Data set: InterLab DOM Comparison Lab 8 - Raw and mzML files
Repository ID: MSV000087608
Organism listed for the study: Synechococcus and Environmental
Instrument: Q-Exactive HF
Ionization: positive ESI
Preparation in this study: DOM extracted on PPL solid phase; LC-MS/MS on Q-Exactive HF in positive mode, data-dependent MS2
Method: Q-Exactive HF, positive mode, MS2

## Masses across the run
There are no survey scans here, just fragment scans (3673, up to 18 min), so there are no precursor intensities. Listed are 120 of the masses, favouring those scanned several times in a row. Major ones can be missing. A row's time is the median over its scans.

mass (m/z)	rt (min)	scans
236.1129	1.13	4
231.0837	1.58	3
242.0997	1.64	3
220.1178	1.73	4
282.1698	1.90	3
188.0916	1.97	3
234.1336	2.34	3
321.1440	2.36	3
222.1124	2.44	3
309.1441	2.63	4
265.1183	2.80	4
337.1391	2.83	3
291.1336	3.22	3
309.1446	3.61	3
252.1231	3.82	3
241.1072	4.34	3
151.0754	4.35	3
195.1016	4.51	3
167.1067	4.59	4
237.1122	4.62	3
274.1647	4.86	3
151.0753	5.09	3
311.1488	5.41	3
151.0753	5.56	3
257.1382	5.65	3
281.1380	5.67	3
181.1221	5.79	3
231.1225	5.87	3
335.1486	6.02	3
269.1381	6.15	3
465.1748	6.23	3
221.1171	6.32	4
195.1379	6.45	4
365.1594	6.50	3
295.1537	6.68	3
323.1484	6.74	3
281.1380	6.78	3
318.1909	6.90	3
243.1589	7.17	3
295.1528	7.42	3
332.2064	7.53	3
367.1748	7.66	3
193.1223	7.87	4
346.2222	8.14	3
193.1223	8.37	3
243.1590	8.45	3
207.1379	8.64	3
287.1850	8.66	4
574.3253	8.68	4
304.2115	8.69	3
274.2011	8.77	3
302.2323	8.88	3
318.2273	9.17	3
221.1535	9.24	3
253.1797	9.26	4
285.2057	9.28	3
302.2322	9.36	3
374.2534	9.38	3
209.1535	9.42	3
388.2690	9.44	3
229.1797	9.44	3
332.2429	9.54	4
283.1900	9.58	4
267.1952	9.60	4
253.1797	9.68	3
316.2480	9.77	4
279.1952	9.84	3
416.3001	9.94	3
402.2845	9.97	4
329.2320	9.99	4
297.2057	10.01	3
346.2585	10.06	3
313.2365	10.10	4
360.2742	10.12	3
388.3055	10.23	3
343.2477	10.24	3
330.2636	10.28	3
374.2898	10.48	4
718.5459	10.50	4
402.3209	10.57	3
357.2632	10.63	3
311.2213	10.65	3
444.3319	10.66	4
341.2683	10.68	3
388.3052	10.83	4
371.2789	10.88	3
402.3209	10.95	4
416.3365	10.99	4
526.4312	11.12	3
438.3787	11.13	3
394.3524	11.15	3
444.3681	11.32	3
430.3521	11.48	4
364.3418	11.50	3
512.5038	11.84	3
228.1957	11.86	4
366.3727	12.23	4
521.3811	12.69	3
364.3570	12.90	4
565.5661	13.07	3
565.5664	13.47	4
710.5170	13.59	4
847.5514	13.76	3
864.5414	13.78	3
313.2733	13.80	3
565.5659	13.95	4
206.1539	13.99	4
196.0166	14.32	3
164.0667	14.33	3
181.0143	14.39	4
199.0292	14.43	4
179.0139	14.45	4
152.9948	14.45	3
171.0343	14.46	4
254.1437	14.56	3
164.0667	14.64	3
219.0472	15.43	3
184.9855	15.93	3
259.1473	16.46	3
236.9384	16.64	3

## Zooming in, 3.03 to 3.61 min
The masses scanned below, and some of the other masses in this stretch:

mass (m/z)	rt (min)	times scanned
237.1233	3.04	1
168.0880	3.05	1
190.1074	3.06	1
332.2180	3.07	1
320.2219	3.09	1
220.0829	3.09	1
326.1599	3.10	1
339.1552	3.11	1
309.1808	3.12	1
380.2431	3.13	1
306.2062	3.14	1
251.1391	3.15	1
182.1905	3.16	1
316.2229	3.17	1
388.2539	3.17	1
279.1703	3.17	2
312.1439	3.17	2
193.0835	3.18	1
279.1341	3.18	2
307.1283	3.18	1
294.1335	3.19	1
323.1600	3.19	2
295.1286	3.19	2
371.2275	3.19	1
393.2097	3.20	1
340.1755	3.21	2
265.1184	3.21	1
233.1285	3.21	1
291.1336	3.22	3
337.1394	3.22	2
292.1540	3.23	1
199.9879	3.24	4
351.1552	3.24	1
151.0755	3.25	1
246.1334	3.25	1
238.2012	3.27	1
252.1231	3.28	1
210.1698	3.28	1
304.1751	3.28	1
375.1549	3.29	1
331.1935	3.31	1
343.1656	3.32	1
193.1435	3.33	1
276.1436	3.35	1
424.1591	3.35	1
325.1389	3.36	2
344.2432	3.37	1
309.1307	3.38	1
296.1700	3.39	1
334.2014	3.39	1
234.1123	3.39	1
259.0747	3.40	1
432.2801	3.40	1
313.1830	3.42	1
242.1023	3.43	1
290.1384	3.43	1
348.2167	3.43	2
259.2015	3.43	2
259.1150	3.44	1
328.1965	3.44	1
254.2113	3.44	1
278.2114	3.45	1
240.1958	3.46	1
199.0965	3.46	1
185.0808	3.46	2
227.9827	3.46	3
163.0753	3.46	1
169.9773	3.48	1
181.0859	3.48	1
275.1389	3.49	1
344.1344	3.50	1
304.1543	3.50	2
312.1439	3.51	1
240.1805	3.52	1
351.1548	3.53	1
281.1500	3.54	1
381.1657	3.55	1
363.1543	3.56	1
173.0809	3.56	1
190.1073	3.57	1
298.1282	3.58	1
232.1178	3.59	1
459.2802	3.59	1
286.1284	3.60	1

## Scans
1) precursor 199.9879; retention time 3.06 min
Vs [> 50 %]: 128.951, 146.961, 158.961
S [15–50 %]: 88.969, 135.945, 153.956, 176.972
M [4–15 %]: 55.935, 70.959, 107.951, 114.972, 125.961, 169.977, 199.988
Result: Likely inorganic or metal-containing ion. Confidence 0.80.

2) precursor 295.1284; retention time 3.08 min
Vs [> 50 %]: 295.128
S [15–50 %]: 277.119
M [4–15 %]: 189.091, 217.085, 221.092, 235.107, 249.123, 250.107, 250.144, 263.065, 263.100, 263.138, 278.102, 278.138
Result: Mass differences fit NH3 to 278.102, H2O to 277.119, CH2O2 to 249.123, C2H4O2 to 235.107. Composition C14H19N2O5+; not identified further.

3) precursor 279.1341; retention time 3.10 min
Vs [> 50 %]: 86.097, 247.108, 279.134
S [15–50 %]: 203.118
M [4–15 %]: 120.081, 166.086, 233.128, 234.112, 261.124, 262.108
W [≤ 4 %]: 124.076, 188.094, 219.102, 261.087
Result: Composition C14H19N2O4+; not identified further. Confidence 0.94. Class: Carboxylic acids and derivatives.

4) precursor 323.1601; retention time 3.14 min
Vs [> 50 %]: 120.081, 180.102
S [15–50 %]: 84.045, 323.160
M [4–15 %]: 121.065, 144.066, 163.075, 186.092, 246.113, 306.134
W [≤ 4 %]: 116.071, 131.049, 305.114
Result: Composition C16H23N2O5+; not identified further. Confidence 1.00. Class: Carboxylic acids and derivatives.

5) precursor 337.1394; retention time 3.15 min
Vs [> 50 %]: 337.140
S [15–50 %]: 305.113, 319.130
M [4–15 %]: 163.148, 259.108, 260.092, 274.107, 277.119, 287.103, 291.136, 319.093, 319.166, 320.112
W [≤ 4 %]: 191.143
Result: Best ion formula, uncertain: C16H21N2O6+. Confidence 0.81.

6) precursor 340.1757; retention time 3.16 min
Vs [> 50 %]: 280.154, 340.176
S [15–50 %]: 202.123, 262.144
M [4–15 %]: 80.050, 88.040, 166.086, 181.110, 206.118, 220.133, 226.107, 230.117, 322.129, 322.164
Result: Likely formula C17H25NO6 ([M+H]+, ion C17H26NO6+). Confidence 0.91. Class: Carboxylic acids and derivatives.

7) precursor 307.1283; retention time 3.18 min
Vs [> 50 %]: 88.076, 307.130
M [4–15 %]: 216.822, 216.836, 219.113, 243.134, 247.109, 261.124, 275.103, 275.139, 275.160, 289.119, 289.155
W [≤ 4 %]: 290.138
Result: Mass differences fit H2O to 289.119, CH2O2 to 261.124. Best ion formula, uncertain: C15H19N2O5+. A better scan would help confirm this. Confidence 0.85.

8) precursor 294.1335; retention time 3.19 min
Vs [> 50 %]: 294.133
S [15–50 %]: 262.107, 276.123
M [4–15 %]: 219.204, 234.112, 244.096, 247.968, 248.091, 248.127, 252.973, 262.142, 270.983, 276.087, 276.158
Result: Mass differences fit H2O to 276.123, CH4O to 262.107, C2H4O2 to 234.112. Composition C15H20NO5+; not identified further. This ion alone may not settle the call.

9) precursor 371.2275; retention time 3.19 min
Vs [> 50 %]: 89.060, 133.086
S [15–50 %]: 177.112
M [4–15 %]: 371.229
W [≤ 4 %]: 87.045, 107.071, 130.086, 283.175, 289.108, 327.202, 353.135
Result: [M+H]+ of C16H34O9: Octaethylene glycol, OCCOCCOCCOCCOCCOCCOCCOCCO. Confidence 0.91. Class: Organooxygen compounds.
Structure candidates for C16H34O9 [M+H]+, most likely first:
- Octaethylene glycol, OCCOCCOCCOCCOCCOCCOCCOCCO, p=91%
- something else, p=9%

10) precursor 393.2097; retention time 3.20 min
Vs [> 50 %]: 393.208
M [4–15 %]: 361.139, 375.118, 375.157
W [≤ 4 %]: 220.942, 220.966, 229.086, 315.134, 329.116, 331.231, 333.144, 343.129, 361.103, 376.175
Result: Elutes with scan 9, and together they fit one molecule, C16H34O9, as [M+H]+ there and [M+Na]+ here. Without that clue: Not annotated.

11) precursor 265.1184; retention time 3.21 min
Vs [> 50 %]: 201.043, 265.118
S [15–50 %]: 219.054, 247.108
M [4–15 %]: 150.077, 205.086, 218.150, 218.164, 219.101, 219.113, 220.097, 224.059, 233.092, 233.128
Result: Mass differences fit H2O to 247.108, CH4O to 233.092, CH3NO to 220.097, CH2O2 to 219.113. Best ion formula, uncertain: C13H17N2O4+. Confidence 0.79.

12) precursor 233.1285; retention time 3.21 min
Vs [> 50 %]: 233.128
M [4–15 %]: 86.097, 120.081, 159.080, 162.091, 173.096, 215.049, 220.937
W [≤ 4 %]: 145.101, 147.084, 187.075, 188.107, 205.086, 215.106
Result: Mass differences fit CH3NO to 188.107. Composition C13H17N2O2+; not identified further. A better scan would help confirm this. Confidence 0.96.

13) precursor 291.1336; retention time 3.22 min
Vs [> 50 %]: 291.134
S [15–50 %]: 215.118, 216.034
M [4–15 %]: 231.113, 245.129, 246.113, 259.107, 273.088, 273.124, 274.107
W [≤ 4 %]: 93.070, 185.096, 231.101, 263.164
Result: Composition C15H19N2O4+; not identified further. Confidence 0.98.

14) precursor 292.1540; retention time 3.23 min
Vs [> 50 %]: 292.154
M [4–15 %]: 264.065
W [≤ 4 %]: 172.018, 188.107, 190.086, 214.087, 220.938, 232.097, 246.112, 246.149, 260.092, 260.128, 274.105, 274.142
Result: Mass differences fit CH4O to 260.128, CH2O2 to 246.149, C2H6O to 246.112. Assigned ions: 260.128 C15H18NO3+, 246.112 C14H16NO3+, 214.087 C13H12NO2+, 190.086 C11H12NO2+. Best ion formula, uncertain: C16H22NO4+.

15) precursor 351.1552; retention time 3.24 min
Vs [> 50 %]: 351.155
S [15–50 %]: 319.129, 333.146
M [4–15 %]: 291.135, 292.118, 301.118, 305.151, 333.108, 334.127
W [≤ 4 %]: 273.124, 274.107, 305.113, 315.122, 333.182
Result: Composition C17H23N2O6+; not identified further. Confidence 0.97.

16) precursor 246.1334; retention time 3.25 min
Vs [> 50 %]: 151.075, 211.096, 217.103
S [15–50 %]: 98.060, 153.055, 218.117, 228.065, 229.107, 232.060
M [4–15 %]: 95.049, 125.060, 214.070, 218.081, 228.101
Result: Mass differences fit NH3 to 229.107, H2O + NH3 to 211.096. Best ion formula, uncertain: C11H20NO5+. Confidence 0.79.

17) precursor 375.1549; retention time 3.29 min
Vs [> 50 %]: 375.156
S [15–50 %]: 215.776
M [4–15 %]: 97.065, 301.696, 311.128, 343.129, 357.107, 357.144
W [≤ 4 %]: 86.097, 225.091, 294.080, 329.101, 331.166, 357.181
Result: Mass differences fit H2O to 357.144, CH4O to 343.129. Low-mass fragments fit 97.065 C6H9O+, 86.097 C5H12N+.

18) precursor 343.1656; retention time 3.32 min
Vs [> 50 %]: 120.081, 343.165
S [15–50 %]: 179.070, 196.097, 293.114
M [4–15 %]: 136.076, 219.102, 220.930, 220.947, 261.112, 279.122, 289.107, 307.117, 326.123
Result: Low-mass fragments fit 136.076 C8H10NO+, 120.081 C8H10N+. Commonly read as 136.076 (tyrosine immonium), 120.081 (phenylalanine immonium), though other structures fit.

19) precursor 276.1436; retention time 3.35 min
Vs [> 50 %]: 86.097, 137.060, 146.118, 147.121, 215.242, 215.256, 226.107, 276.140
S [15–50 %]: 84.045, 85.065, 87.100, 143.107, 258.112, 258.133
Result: Mass differences fit H2O to 258.133. Low-mass fragments fit 146.118 C7H16NO2+, 143.107 C8H15O2+, 86.097 C5H12N+, 85.065 C5H9O+, 84.045 C4H6NO+. Commonly read as 86.097 (leucine or isoleucine immonium), 84.045 (glutamate or glutamine fragment), though other structures fit.

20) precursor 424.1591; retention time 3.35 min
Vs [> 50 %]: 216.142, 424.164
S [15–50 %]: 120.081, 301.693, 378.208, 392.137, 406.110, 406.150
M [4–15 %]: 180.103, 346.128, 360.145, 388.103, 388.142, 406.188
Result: Mass differences fit H2O to 406.150, CH2O2 + H2O to 360.145. Low-mass fragments fit 120.081 C8H10N+. Commonly read as 120.081 (phenylalanine immonium), though other structures fit.

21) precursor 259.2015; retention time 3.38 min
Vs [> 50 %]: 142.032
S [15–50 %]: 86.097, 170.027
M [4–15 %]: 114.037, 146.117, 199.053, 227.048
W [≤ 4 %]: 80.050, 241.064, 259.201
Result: Likely formula C13H26N2O3 ([M+H]+, ion C13H27N2O3+). Much of the strong signal is not assigned to this ion.

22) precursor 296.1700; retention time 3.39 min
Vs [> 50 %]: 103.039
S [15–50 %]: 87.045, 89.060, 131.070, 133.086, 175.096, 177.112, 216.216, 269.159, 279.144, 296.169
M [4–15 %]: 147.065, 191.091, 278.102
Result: Mass differences fit NH3 to 279.144, HCN to 269.159. [M+NH4]+ of C12H22O7; best candidate, uncertain: 1,4,7,10,13,16-hexaoxacyclooctadecan-2-one, O=C1COCCOCCOCCOCCOCCO1. Confidence 0.65.
Structure candidates for C12H22O7 [M+NH4]+, most likely first:
- 1,4,7,10,13,16-hexaoxacyclooctadecan-2-one, O=C1COCCOCCOCCOCCOCCO1, p=65%
- something else, p=35%

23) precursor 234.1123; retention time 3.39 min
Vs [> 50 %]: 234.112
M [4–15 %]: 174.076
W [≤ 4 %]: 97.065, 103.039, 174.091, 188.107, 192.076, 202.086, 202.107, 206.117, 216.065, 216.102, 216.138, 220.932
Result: Mass differences fit H2O to 216.102, CO to 206.117, CH4O to 202.086, C2H4O2 to 174.091. Best ion formula, uncertain: C13H16NO3+. Confidence 0.75.

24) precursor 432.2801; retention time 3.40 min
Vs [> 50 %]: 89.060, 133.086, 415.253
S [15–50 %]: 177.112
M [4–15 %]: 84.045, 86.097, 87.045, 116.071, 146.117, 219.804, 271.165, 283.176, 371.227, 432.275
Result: Likely Nonaethylene glycol, OCCOCCOCCOCCOCCOCCOCCOCCOCCO (C18H38O10, [M+NH4]+). Confidence 0.85. Class: Organooxygen compounds.
Structure candidates for C18H38O10 [M+NH4]+, most likely first:
- Nonaethylene glycol, OCCOCCOCCOCCOCCOCCOCCOCCOCCO, p=85%
- something else, p=15%

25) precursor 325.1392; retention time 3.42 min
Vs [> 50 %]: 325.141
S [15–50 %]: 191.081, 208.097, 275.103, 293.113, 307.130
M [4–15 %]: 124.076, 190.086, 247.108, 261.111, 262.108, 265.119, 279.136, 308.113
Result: Fragment formulas: 308.113 C15H18NO6+, 307.130 C15H19N2O5+, 293.113 C14H17N2O5+, 275.103 C14H15N2O4+, 208.097 C11H14NO3+, 191.081 C10H11N2O2+. Composition C15H21N2O6+; not identified further. Confidence 1.00.

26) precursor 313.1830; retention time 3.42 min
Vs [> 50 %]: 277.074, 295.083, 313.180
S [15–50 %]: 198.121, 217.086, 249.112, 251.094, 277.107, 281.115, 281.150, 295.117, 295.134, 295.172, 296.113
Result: Mass differences fit H2O to 295.172.

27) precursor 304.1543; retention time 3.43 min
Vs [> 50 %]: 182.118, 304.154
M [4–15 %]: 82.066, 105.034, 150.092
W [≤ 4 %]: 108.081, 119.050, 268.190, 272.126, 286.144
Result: Fragments: 182.118 C10H16NO2+, 150.092 C9H12NO+, 105.034 C7H5O+, 82.066 C5H8N+. C17H21NO4, seen as [M+H]+. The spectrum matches Cocaine, COC(=O)C1C(OC(=O)c2ccccc2)CC2CCC1N2C (MSI level 2). No standard was run, so an isomer is possible. Class: Benzenoids > Benzene and substituted derivatives.

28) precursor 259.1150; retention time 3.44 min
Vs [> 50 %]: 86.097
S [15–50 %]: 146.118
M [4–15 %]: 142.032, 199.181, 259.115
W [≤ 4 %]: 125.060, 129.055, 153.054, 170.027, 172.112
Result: Not annotated.

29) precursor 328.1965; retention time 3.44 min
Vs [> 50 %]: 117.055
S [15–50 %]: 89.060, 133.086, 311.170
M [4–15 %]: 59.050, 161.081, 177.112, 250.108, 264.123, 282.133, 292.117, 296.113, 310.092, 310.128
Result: Mass differences fit NH3 to 311.170. [M+NH4]+ of C13H26O8; best candidate, uncertain: COC(=O)COCCOCCOCCOCCOCCO. Confidence 0.69.
Structure candidates for C13H26O8 [M+NH4]+, most likely first:
- COC(=O)COCCOCCOCCOCCOCCO, p=69%
- something else, p=31%

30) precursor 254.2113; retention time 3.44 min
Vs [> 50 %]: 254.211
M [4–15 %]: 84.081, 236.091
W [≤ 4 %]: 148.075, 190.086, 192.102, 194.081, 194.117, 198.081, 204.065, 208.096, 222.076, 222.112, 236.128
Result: Best ion formula, uncertain: C15H28NO2+.

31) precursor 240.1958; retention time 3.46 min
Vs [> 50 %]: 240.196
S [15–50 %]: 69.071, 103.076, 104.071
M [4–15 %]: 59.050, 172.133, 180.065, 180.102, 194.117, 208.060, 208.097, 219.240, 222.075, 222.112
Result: Mass differences fit C5H8 to 172.133. Likely formula C14H25NO2 ([M+H]+, ion C14H26NO2+).

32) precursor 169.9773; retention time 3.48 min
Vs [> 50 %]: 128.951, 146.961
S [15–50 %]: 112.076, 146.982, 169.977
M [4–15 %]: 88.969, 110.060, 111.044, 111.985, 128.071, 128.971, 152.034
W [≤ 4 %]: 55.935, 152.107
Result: Likely inorganic or metal-containing ion. Confidence 0.80.

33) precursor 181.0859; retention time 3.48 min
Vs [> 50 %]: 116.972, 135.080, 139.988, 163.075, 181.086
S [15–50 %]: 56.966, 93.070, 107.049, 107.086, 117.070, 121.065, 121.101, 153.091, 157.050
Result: Mass differences fit H2O to 163.075, CH2O2 to 135.080, C2H4O2 to 121.065, C2H2O3 to 107.086. Fragment formulas: 163.075 C10H11O2+, 135.080 C9H11O+. Composition C10H13O3+; not identified further. Confidence 1.00.

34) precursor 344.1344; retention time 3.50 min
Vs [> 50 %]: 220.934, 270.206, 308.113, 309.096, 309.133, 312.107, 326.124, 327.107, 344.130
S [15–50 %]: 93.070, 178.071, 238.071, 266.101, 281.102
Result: Mass differences fit H2O to 326.124. Best ion formula, uncertain: C15H22NO8+. A better scan would help confirm this.

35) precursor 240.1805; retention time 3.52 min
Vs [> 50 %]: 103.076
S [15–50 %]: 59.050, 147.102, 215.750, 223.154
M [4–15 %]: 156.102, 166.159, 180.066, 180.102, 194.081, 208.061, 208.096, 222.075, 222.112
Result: Mass differences fit NH3 to 223.154. Likely Tetraglyme, COCCOCCOCCOCCOC (C10H22O5, [M+NH4]+). Confidence 0.88. Class: Organooxygen compounds.
Structure candidates for C10H22O5 [M+NH4]+, most likely first:
- Tetraglyme, COCCOCCOCCOCCOC, p=88%
- something else, p=12%

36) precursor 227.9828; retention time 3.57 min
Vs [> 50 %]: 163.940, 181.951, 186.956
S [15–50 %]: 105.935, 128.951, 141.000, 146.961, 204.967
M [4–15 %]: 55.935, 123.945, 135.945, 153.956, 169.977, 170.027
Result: Likely inorganic or metal-containing ion. Confidence 0.80.

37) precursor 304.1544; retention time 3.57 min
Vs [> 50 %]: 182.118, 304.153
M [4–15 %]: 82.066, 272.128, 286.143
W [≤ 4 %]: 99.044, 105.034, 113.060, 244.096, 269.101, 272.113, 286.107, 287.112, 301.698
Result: Likely formula C17H21NO4 ([M+H]+, ion C17H22NO4+). A better scan would help confirm this. Confidence 0.73.
Structure candidates for C17H21NO4 [M+H]+, most likely first:
- Cocaine, COC(=O)C1C(OC(=O)c2ccccc2)CC2CCC1N2C, p=41%
- CCOC(=O)C1C2CCC(CC1OC(=O)c1ccccc1)N2, p=16%
- something else, p=43%

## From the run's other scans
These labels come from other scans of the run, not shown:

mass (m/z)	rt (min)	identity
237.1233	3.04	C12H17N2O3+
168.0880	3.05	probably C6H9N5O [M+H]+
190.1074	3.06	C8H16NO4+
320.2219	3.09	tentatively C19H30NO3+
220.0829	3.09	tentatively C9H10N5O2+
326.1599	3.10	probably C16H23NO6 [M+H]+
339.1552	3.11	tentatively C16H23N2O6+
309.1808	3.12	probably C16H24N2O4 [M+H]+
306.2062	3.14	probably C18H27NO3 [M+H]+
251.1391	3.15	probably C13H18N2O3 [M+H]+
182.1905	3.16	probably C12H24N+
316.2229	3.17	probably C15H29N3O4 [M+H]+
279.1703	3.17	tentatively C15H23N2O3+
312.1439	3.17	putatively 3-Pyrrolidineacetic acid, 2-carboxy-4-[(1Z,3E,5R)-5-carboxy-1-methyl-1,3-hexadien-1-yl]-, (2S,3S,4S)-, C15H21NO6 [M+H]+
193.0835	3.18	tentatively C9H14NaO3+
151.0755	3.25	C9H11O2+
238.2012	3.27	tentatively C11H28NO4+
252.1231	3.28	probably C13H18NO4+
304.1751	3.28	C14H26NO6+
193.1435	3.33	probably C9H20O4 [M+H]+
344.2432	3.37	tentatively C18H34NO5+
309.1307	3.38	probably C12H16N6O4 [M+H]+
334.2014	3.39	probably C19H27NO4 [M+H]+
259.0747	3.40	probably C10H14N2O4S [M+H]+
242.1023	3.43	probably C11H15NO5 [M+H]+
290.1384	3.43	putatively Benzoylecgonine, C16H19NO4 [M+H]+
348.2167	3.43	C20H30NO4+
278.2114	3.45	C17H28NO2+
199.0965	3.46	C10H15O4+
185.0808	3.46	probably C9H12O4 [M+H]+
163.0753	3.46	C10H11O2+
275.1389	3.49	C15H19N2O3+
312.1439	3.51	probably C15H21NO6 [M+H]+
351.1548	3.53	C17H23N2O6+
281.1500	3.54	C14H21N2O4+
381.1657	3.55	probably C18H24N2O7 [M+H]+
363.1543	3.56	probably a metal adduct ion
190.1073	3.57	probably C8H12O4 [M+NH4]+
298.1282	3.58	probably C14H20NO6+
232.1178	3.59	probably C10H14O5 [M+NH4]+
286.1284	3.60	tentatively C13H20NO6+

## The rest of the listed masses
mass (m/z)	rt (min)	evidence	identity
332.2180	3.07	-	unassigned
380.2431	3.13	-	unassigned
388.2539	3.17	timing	probably [M+NH4]+ of the molecule that gives 371.2275 (Octaethylene glycol), usually a lab contaminant
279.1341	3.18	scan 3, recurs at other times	C14H19N2O4+ (perhaps background, or a peak's tail)
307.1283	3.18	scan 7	tentatively C15H19N2O5+
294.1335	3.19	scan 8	probably C15H20NO5+
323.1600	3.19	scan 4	C16H23N2O5+
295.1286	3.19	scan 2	probably C14H19N2O5+
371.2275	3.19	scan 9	Octaethylene glycol, C16H34O9 [M+H]+, usually a lab contaminant
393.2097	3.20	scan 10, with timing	probably [M+Na]+ of the molecule that gives 371.2275 (Octaethylene glycol), usually a lab contaminant
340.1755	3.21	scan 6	probably C17H25NO6 [M+H]+
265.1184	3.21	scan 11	tentatively C13H17N2O4+
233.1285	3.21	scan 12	probably C13H17N2O2+
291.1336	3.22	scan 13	C15H19N2O4+
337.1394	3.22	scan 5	tentatively C16H21N2O6+
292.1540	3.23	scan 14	tentatively C16H22NO4+
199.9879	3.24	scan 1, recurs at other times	probably an inorganic or metal-containing ion (perhaps background, or a peak's tail)
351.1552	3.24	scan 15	C17H23N2O6+
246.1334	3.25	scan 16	tentatively C11H20NO5+
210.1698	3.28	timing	probably [M+NH4]+ of the molecule that gives 193.1435 (C9H20O4)
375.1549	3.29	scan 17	unassigned
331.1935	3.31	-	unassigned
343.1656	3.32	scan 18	unassigned
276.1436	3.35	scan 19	unassigned
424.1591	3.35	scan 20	unassigned
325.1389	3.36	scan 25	C15H21N2O6+
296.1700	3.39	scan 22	tentatively 1,4,7,10,13,16-hexaoxacyclooctadecan-2-one, C12H22O7 [M+NH4]+, usually a lab contaminant
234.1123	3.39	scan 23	tentatively C13H16NO3+
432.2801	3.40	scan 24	likely Nonaethylene glycol, C18H38O10 [M+NH4]+, usually a lab contaminant
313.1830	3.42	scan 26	unassigned
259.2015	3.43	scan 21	probably C13H26N2O3 [M+H]+ (the spectrum may be mixed)
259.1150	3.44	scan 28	unassigned
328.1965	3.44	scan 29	tentatively COC(=O)COCCOCCOCCOCCOCCO, C13H26O8 [M+NH4]+, usually a lab contaminant
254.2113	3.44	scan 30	tentatively C15H28NO2+
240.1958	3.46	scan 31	probably C14H25NO2 [M+H]+
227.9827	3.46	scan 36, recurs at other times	probably an inorganic or metal-containing ion (perhaps background, or a peak's tail)
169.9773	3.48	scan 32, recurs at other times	probably an inorganic or metal-containing ion (perhaps background, or a peak's tail)
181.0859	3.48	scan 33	C10H13O3+
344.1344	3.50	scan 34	tentatively C15H22NO8+
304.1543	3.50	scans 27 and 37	putatively Cocaine, C17H21NO4 [M+H]+
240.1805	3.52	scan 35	likely Tetraglyme, C10H22O5 [M+NH4]+, usually a lab contaminant
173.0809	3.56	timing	probably [M+H]+ of the molecule that gives 190.1073 (C8H12O4)
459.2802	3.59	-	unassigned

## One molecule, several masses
- At 3.19 min, 3 masses probably come from one molecule, Octaethylene glycol (C16H34O9), usually a lab contaminant: 371.2275 [M+H]+, 393.2097 [M+Na]+ and 388.2539 [M+NH4]+.
- At 3.33 min, 2 masses probably come from one molecule, C9H20O4: 193.1435 [M+H]+ and 210.1698 [M+NH4]+.
- At 3.57 min, 2 masses probably come from one molecule, C8H12O4: 190.1073 [M+NH4]+ and 173.0809 [M+H]+.